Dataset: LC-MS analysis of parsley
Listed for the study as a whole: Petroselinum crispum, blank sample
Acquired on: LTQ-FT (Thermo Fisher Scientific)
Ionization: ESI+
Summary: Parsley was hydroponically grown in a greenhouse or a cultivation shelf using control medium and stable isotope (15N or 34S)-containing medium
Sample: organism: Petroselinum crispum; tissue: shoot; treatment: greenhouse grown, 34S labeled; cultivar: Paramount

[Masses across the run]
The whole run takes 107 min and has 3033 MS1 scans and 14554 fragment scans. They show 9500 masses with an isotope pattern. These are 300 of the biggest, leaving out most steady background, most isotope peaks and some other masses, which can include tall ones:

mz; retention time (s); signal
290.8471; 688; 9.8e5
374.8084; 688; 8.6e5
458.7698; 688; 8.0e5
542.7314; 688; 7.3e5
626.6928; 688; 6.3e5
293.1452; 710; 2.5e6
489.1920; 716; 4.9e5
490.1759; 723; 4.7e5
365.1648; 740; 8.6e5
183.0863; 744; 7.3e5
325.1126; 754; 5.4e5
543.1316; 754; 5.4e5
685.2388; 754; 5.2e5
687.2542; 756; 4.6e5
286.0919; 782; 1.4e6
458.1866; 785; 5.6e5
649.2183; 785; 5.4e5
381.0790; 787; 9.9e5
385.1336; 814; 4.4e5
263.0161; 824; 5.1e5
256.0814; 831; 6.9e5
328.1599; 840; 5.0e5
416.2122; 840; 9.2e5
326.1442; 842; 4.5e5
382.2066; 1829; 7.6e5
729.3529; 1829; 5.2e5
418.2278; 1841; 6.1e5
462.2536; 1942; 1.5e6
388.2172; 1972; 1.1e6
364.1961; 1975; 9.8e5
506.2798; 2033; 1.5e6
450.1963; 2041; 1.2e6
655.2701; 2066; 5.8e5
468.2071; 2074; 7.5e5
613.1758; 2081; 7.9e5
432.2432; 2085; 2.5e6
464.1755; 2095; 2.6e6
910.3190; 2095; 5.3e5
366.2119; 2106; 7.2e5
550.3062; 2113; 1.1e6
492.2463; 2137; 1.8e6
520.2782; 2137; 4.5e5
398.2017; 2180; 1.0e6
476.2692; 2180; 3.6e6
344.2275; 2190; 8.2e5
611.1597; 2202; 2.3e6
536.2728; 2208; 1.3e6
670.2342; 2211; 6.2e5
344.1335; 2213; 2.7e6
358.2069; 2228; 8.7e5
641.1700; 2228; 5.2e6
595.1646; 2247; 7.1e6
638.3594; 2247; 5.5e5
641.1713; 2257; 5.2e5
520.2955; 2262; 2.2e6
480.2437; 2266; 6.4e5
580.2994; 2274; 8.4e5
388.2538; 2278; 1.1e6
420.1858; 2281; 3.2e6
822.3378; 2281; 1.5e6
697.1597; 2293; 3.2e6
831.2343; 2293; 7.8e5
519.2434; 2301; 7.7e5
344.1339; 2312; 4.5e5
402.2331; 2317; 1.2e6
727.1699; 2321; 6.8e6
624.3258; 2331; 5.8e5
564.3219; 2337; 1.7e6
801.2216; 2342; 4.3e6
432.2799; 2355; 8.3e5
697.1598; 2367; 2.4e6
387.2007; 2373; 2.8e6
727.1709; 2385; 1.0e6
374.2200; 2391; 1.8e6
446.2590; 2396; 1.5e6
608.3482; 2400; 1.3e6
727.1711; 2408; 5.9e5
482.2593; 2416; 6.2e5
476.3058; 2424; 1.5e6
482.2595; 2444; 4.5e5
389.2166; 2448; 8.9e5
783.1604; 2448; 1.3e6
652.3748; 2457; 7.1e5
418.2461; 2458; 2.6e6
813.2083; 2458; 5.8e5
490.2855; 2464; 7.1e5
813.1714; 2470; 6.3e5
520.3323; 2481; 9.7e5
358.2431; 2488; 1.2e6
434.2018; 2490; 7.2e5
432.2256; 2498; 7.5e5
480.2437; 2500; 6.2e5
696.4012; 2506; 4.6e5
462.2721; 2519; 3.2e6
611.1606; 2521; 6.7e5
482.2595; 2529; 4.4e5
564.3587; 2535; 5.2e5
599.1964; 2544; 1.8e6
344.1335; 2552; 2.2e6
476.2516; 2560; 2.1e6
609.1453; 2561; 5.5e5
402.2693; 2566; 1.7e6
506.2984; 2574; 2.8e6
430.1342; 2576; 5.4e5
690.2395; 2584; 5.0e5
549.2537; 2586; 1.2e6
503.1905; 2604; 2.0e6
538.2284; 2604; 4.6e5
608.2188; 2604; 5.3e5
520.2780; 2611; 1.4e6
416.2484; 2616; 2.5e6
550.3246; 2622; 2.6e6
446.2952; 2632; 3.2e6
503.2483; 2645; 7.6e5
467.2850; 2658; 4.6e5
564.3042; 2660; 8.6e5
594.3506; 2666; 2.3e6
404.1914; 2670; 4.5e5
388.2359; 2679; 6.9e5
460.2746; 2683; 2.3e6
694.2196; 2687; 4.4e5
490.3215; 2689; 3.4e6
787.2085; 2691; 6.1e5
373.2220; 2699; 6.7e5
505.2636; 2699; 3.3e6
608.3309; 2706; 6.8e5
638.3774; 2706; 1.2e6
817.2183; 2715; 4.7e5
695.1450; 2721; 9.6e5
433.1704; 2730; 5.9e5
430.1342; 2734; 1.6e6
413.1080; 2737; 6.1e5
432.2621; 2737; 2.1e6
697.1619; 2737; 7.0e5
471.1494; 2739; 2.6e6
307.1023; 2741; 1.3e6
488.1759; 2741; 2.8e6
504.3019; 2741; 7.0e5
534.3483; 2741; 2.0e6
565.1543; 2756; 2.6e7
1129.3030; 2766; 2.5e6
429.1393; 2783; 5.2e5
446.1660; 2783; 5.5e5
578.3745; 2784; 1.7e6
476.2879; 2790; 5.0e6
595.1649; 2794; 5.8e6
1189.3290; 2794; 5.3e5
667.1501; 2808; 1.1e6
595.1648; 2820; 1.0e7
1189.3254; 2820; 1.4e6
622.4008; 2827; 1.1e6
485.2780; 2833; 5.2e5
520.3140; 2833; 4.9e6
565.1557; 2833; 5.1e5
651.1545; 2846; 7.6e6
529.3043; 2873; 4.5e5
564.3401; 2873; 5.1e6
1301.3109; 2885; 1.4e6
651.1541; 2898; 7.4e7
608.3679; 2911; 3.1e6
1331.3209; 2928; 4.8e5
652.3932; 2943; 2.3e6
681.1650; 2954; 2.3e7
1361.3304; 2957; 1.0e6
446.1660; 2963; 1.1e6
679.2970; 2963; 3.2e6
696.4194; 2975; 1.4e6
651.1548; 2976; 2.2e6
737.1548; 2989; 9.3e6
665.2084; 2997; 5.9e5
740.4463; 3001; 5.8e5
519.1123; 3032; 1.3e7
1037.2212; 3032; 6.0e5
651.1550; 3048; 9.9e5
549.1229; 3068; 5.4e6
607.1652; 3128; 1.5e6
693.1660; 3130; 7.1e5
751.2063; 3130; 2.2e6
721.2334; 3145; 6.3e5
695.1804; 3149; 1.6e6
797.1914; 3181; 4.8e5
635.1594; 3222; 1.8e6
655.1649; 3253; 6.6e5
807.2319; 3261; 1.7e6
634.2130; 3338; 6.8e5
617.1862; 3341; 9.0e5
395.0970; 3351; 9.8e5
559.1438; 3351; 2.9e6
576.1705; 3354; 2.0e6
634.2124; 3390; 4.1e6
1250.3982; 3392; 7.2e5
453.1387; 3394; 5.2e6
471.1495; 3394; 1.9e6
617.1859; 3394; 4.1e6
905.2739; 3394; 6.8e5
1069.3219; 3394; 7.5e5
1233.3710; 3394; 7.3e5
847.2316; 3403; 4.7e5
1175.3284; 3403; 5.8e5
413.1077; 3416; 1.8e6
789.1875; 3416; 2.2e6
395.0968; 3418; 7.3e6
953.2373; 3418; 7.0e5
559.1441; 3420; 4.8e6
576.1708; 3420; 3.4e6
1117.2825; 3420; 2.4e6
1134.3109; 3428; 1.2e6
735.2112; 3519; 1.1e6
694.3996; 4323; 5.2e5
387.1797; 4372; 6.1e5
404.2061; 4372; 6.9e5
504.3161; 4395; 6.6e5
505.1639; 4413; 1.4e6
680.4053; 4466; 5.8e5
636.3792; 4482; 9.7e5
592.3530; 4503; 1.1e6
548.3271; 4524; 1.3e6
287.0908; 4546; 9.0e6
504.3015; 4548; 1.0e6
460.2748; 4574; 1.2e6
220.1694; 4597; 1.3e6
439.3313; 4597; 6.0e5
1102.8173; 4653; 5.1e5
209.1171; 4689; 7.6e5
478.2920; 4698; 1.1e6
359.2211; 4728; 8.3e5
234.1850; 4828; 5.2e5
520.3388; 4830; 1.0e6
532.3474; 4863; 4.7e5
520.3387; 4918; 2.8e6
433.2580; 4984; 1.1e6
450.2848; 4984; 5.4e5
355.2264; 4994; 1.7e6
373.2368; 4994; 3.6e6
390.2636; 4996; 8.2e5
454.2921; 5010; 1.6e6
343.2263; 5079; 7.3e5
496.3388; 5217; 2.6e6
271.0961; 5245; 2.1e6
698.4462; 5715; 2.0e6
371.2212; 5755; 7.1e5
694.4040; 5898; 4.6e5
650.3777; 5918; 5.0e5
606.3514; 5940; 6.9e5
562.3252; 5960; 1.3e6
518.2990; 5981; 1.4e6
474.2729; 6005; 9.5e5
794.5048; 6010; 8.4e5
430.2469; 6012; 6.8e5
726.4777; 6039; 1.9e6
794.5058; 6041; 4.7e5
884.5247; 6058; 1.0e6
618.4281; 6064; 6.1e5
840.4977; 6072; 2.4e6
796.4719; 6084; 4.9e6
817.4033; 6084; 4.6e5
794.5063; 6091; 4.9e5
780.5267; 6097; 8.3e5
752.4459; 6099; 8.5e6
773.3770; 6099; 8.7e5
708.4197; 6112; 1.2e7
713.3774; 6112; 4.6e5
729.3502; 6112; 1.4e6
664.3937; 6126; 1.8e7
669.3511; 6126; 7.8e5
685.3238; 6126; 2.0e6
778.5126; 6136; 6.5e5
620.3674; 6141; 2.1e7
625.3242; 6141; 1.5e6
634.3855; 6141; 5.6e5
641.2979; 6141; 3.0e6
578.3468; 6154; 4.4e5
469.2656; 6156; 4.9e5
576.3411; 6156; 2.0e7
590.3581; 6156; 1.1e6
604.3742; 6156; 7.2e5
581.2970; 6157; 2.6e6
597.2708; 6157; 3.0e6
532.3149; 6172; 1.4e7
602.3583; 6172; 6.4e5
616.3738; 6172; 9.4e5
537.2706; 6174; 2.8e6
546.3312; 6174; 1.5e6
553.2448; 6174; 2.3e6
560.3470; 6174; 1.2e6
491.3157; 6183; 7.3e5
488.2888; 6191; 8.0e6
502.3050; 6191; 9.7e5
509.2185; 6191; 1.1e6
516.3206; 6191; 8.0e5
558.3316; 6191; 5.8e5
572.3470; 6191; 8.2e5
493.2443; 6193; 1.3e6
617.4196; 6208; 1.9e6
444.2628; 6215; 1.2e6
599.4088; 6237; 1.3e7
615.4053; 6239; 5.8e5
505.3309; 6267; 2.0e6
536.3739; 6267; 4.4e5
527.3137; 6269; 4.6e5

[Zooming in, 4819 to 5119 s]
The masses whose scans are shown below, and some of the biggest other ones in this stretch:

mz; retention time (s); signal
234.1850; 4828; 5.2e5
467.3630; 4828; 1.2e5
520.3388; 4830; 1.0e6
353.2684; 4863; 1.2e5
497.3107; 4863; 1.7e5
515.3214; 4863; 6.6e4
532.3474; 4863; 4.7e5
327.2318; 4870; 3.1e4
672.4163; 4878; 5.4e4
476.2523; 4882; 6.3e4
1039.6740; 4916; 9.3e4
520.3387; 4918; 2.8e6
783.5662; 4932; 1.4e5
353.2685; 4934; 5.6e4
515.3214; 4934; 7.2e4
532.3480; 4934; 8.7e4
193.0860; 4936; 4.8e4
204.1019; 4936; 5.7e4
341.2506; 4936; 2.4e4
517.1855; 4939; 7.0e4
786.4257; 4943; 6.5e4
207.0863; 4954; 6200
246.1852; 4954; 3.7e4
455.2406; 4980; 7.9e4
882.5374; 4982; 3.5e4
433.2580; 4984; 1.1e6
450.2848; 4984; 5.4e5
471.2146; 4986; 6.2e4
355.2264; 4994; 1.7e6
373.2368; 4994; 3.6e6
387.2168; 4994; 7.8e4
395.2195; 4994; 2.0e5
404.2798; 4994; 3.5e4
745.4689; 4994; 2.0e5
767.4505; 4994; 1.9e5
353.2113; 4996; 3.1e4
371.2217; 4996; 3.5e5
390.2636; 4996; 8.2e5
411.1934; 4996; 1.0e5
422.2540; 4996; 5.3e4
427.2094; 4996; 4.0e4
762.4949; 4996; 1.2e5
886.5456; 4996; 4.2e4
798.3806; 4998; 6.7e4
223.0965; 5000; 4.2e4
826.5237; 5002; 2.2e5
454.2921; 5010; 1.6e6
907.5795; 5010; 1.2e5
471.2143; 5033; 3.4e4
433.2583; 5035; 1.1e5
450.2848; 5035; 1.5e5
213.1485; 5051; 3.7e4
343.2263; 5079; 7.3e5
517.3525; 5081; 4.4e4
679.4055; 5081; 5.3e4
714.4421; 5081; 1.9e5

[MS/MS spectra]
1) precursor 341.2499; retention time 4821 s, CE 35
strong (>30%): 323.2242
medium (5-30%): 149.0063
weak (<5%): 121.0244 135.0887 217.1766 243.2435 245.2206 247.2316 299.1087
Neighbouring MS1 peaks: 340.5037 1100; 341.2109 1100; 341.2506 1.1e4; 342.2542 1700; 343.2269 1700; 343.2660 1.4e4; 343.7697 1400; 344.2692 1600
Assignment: Best ion formula, uncertain: C20H37O2S+. A better scan would help confirm this. Much of the strong signal is not assigned to this ion.

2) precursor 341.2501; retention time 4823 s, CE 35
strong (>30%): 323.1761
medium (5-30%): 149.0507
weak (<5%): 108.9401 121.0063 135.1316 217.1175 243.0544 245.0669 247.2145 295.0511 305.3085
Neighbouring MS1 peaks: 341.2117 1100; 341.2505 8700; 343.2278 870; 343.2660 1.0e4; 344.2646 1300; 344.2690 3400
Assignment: Best ion formula, uncertain: C20H37O2S+. A better scan would help confirm this. Much of the strong signal is not assigned to this ion.

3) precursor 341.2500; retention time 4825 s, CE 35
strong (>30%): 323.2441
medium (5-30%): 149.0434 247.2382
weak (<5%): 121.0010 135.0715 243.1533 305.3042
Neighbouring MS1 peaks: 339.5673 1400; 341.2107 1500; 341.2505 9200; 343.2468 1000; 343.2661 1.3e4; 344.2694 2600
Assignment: Best ion formula, uncertain: C20H37O2S+. A better scan would help confirm this.

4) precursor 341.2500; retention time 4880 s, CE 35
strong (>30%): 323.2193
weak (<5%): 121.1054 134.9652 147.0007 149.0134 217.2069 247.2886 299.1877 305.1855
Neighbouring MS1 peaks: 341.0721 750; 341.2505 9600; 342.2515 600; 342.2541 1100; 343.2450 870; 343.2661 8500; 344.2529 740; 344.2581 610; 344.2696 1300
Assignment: Best ion formula, uncertain: C20H37O2S+. A better scan would help confirm this. Much of the strong signal is not assigned to this ion.

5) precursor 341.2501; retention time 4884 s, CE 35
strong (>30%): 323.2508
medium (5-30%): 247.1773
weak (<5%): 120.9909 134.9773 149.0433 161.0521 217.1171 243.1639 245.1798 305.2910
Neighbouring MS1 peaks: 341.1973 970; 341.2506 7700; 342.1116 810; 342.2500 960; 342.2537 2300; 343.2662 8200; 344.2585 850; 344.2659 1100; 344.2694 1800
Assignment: Best ion formula, uncertain: C20H37O2S+. A better scan would help confirm this. Much of the strong signal is not assigned to this ion.

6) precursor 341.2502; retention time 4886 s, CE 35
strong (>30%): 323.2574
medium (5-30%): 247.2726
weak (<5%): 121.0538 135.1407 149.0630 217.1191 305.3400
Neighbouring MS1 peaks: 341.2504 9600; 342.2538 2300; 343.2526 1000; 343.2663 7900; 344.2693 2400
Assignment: Best ion formula, uncertain: C20H37O2S+. A better scan would help confirm this. Much of the strong signal is not assigned to this ion.

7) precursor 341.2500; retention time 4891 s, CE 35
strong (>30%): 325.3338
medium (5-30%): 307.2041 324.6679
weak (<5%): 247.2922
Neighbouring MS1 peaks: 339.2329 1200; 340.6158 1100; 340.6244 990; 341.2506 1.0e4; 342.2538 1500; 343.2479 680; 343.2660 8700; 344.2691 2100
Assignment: Best ion formula, uncertain: C20H37O2S+. A better scan would help confirm this. Much of the strong signal is not assigned to this ion.

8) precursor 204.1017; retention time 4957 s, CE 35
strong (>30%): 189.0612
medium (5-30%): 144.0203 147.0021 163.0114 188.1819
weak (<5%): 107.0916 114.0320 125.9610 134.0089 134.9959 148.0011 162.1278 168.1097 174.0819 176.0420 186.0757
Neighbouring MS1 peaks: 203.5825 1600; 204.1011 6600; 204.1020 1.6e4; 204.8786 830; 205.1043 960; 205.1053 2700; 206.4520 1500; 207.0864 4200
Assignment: Composition C12H14NO2+; not identified further. A better scan would help confirm this. Much of the strong signal is not assigned to this ion.

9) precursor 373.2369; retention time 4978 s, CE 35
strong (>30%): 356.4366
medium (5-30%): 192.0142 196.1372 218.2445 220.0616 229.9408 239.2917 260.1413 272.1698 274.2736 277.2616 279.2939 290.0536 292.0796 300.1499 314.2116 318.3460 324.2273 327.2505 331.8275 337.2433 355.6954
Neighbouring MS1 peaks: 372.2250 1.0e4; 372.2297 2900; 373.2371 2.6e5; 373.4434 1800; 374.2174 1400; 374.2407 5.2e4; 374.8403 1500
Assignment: Best ion formula, uncertain: C23H33O4+. A better scan would help confirm this. Much of the strong signal is not assigned to this ion.

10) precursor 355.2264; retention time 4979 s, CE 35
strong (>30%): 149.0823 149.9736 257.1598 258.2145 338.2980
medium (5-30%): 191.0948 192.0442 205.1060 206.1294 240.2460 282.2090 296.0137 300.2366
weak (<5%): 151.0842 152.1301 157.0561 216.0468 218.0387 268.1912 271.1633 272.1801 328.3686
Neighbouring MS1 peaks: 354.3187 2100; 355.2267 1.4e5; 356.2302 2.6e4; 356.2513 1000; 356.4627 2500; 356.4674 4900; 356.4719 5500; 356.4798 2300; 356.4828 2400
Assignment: Composition C23H31O3+; not identified further. A better scan would help confirm this. Much of the strong signal is not assigned to this ion.

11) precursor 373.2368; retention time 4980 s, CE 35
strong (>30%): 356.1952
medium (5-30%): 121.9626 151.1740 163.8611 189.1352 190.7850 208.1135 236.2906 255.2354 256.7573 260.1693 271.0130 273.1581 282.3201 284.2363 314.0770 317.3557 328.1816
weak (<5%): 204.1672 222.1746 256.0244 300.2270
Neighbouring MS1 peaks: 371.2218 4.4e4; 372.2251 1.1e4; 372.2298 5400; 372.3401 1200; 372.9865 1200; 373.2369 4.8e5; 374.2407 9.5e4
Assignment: Best ion formula, uncertain: C23H33O4+. A better scan would help confirm this. Much of the strong signal is not assigned to this ion.

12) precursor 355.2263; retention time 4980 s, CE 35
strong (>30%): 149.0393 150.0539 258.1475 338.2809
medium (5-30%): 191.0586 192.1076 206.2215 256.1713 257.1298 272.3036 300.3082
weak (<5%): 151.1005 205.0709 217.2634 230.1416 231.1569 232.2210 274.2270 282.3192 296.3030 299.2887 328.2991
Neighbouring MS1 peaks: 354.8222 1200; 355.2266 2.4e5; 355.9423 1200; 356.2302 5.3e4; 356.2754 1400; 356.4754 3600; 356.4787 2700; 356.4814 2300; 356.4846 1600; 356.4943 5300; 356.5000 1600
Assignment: Composition C23H31O3+; not identified further. A better scan would help confirm this. Much of the strong signal is not assigned to this ion.

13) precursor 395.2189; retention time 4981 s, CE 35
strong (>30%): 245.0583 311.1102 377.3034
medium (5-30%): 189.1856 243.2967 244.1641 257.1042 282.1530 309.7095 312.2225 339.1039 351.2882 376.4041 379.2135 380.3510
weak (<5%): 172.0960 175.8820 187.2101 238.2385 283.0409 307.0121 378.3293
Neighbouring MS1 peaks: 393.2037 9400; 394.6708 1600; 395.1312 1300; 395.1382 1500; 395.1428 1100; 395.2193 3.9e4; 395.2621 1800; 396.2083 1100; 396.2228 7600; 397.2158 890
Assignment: Elutes with scan 9, and together they fit one molecule, C23H32O4, as [M+H]+ there and [M+Na]+ here. So this ion is probably C23H32NaO4+.

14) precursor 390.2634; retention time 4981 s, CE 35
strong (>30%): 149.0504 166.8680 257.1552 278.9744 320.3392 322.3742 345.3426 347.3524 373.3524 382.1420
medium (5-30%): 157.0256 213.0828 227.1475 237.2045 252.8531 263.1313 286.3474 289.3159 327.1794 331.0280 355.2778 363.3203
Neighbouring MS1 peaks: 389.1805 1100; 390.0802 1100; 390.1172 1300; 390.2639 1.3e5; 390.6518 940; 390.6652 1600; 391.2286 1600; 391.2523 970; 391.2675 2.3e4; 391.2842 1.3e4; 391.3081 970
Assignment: Best ion formula, uncertain: C23H36NO4+. A better scan would help confirm this. Much of the strong signal is not assigned to this ion.

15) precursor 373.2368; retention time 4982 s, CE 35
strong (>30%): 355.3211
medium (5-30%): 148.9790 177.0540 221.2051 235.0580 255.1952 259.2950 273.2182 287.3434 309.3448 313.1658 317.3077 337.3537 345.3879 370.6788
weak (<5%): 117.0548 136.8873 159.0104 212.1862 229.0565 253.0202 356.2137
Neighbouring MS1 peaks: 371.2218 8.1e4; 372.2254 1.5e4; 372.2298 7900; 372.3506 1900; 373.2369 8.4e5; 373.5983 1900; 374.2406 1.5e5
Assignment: Best ion formula, uncertain: C23H33O4+. Another ion of the same compound would help confirm this. Much of the strong signal is not assigned to this ion.

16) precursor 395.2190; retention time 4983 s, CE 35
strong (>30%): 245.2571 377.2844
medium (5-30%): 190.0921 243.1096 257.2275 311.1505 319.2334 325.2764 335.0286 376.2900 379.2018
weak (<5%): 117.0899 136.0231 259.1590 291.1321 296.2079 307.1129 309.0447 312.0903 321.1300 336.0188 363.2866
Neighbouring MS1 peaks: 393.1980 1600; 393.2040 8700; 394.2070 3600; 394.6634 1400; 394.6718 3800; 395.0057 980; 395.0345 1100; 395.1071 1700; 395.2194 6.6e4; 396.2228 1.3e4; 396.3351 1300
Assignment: Elutes with scan 9, and together they fit one molecule, C23H32O4, as [M+H]+ there and [M+Na]+ here. The ion is then C23H32NaO4+.

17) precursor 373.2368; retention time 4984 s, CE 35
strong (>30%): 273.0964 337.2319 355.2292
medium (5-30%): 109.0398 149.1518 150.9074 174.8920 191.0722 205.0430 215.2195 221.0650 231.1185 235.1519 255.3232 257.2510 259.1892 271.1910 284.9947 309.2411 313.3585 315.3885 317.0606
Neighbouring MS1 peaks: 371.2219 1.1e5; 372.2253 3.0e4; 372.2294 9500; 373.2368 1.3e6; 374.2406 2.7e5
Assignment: Best ion formula, uncertain: C23H33O4+. Much of the strong signal is not assigned to this ion.

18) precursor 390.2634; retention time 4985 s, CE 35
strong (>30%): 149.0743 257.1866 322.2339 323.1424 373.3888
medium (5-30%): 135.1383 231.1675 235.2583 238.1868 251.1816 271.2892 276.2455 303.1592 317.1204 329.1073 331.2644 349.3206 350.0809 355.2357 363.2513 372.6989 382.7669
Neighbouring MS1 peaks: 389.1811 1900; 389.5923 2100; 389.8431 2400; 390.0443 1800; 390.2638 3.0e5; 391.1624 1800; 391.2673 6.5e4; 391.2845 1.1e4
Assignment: Composition C23H36NO4+; not identified further. Another ion of the same compound would help confirm this. Much of the strong signal is not assigned to this ion.

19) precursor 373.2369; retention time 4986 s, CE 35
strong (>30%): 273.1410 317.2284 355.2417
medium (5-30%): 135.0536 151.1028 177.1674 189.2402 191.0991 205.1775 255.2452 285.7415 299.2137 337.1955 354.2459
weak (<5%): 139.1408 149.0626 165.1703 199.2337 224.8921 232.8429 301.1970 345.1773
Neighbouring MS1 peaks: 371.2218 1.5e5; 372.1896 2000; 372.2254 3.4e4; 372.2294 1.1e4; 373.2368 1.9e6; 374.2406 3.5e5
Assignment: Best ion formula, uncertain: C23H33O4+. Another ion of the same compound would help confirm this. Much of the strong signal is not assigned to this ion.

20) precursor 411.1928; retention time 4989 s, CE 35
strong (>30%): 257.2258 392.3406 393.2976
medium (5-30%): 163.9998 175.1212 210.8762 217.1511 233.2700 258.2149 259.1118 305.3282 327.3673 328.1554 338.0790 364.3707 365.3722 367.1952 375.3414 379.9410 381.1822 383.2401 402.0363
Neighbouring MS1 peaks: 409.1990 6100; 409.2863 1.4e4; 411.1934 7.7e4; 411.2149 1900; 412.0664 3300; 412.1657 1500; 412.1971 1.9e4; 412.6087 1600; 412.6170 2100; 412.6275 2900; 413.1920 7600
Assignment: Appears at about the same time as scan 9, and together they fit one molecule, C23H32O4, as [M+H]+ there and [M+K]+ here. That would make the ion C23H32KO4+.

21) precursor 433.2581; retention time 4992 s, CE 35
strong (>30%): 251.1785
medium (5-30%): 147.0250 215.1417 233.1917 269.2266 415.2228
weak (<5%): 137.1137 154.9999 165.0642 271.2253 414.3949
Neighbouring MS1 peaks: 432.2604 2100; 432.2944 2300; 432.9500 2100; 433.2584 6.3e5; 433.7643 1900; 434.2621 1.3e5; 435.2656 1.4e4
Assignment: Best ion formula, uncertain: C25H37O6+.

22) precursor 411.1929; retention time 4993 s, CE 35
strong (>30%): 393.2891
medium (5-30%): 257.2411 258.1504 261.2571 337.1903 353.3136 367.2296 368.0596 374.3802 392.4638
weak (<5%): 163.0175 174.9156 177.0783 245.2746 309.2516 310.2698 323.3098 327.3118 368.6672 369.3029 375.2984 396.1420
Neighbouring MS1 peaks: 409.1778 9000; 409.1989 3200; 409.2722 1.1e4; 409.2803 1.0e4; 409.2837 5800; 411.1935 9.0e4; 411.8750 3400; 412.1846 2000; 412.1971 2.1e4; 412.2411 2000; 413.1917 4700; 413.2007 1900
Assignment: This mass peaks at the same time as that of scan 9, and together they fit one molecule, C23H32O4, as [M+H]+ there and [M+K]+ here. That would make the ion C23H32KO4+.

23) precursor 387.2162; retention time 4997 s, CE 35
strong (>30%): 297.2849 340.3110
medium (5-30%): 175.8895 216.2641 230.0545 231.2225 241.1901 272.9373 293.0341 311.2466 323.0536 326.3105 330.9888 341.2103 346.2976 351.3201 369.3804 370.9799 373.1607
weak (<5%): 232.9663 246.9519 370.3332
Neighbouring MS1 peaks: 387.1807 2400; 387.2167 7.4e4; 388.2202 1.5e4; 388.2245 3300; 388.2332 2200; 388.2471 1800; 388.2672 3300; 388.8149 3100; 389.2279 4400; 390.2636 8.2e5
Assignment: Precursor loses CH2O2 to 341.2103. Best ion formula, uncertain: C23H31O5+. Much of the strong signal is not assigned to this ion.

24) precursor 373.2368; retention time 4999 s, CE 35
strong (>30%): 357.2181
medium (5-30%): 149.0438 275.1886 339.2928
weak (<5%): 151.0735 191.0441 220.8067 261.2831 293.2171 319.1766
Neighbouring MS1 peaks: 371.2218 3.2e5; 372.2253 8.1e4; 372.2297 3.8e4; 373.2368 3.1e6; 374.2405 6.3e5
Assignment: Best ion formula, uncertain: C23H33O4+. Another ion of the same compound would help confirm this. Much of the strong signal is not assigned to this ion.

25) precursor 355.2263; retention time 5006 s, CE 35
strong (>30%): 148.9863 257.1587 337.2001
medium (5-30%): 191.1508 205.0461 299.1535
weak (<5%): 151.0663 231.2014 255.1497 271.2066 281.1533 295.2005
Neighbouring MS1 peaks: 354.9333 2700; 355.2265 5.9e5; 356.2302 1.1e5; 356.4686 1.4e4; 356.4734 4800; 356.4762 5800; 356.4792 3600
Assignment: Composition C23H31O3+; not identified further. A better scan would help confirm this. Much of the strong signal is not assigned to this ion.

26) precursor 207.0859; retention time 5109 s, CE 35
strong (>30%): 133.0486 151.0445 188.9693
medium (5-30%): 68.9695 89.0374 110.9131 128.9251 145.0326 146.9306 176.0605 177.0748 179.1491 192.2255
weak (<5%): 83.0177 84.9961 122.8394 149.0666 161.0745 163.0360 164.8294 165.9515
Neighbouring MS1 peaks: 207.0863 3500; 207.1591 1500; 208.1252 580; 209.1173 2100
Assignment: Composition C8H15O6+; not identified further. A better scan would help confirm this. Much of the strong signal is not assigned to this ion.

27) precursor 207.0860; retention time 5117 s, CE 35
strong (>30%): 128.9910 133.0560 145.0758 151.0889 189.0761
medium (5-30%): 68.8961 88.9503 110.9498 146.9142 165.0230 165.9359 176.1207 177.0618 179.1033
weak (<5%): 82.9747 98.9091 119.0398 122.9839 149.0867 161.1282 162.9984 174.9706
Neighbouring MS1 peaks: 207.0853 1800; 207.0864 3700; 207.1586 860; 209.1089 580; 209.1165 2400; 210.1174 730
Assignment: Precursor loses H2O to 189.0761. Composition C8H15O6+; not identified further. A better scan would help confirm this. Much of the strong signal is not assigned to this ion.

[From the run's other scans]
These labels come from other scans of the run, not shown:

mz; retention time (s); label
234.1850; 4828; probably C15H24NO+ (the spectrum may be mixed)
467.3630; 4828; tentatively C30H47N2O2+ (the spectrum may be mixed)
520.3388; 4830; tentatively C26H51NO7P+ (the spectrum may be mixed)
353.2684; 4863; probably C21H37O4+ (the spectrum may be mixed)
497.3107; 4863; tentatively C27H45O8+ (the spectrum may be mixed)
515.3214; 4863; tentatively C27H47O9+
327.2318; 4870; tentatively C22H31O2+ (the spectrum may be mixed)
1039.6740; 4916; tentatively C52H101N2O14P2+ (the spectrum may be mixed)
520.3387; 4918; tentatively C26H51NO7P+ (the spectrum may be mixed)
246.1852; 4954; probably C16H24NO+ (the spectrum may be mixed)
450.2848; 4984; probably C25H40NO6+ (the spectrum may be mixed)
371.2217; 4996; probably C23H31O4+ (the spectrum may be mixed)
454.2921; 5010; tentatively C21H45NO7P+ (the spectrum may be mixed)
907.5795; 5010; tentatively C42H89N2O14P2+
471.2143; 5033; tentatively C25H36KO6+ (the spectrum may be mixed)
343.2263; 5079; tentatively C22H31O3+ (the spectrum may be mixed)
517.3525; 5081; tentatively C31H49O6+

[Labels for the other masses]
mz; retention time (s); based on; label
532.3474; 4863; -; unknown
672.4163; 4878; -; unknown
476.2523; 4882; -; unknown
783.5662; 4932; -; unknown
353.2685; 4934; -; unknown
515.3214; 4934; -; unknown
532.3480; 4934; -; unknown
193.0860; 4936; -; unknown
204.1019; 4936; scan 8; probably C12H14NO2+ (the spectrum may be mixed)
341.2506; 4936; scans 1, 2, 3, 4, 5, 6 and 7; tentatively C20H37O2S+ (the spectrum may be mixed)
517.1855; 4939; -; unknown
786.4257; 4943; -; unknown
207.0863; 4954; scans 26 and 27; probably C8H15O6+ (the spectrum may be mixed)
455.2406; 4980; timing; probably [M+Na]+ of the molecule that gives 433.2580 (tentatively C25H36O6)
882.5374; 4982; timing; probably [2M+NH4]+ of the molecule that gives 433.2580 (tentatively C25H36O6)
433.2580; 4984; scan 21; tentatively C25H37O6+, which with 455.2406, 471.2146 and 882.5374 fits [M+H]+ of C25H36O6
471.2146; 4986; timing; probably [M+K]+ of the molecule that gives 433.2580 (tentatively C25H36O6)
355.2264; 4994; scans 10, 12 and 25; probably C23H31O3+ (the spectrum may be mixed)
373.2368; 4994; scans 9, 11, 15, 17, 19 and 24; tentatively C23H33O4+ (the spectrum may be mixed), which with 395.2195, 411.1934, 745.4689, 767.4505 and 762.4949 fits [M+H]+ of C23H32O4
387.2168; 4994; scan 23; tentatively C23H31O5+ (the spectrum may be mixed)
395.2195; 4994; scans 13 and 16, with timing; probably [M+Na]+ of the molecule that gives 373.2368 (tentatively C23H32O4)
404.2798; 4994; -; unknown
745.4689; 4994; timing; probably [2M+H]+ of the molecule that gives 373.2368 (tentatively C23H32O4)
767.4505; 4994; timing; probably [2M+Na]+ of the molecule that gives 373.2368 (tentatively C23H32O4)
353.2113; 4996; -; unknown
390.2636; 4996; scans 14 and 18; tentatively C23H36NO4+ (the spectrum may be mixed)
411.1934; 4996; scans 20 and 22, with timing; probably [M+K]+ of the molecule that gives 373.2368 (tentatively C23H32O4)
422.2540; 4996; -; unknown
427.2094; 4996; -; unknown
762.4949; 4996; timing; probably [2M+NH4]+ of the molecule that gives 373.2368 (tentatively C23H32O4)
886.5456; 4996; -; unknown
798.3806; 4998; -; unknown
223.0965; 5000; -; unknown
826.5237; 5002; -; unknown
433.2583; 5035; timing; probably [M+H]+ of the molecule that gives 471.2143 (tentatively C25H36O6)
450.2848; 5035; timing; probably [M+NH4]+ of the molecule that gives 471.2143 (tentatively C25H36O6)
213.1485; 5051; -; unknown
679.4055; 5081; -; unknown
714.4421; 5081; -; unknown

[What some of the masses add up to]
- At 4984 s, 4 masses probably come from one molecule, C25H36O6: 433.2580 [M+H]+, 455.2406 [M+Na]+, 471.2146 [M+K]+ and 882.5374 [2M+NH4]+.
- At 4994 s, 6 masses probably come from one molecule, C23H32O4: 373.2368 [M+H]+, 395.2195 [M+Na]+, 411.1934 [M+K]+, 745.4689 [2M+H]+, 767.4505 [2M+Na]+ and 762.4949 [2M+NH4]+.
- At 5033 s, 3 masses probably come from one molecule, C25H36O6: 471.2143 [M+K]+, 433.2583 [M+H]+ and 450.2848 [M+NH4]+.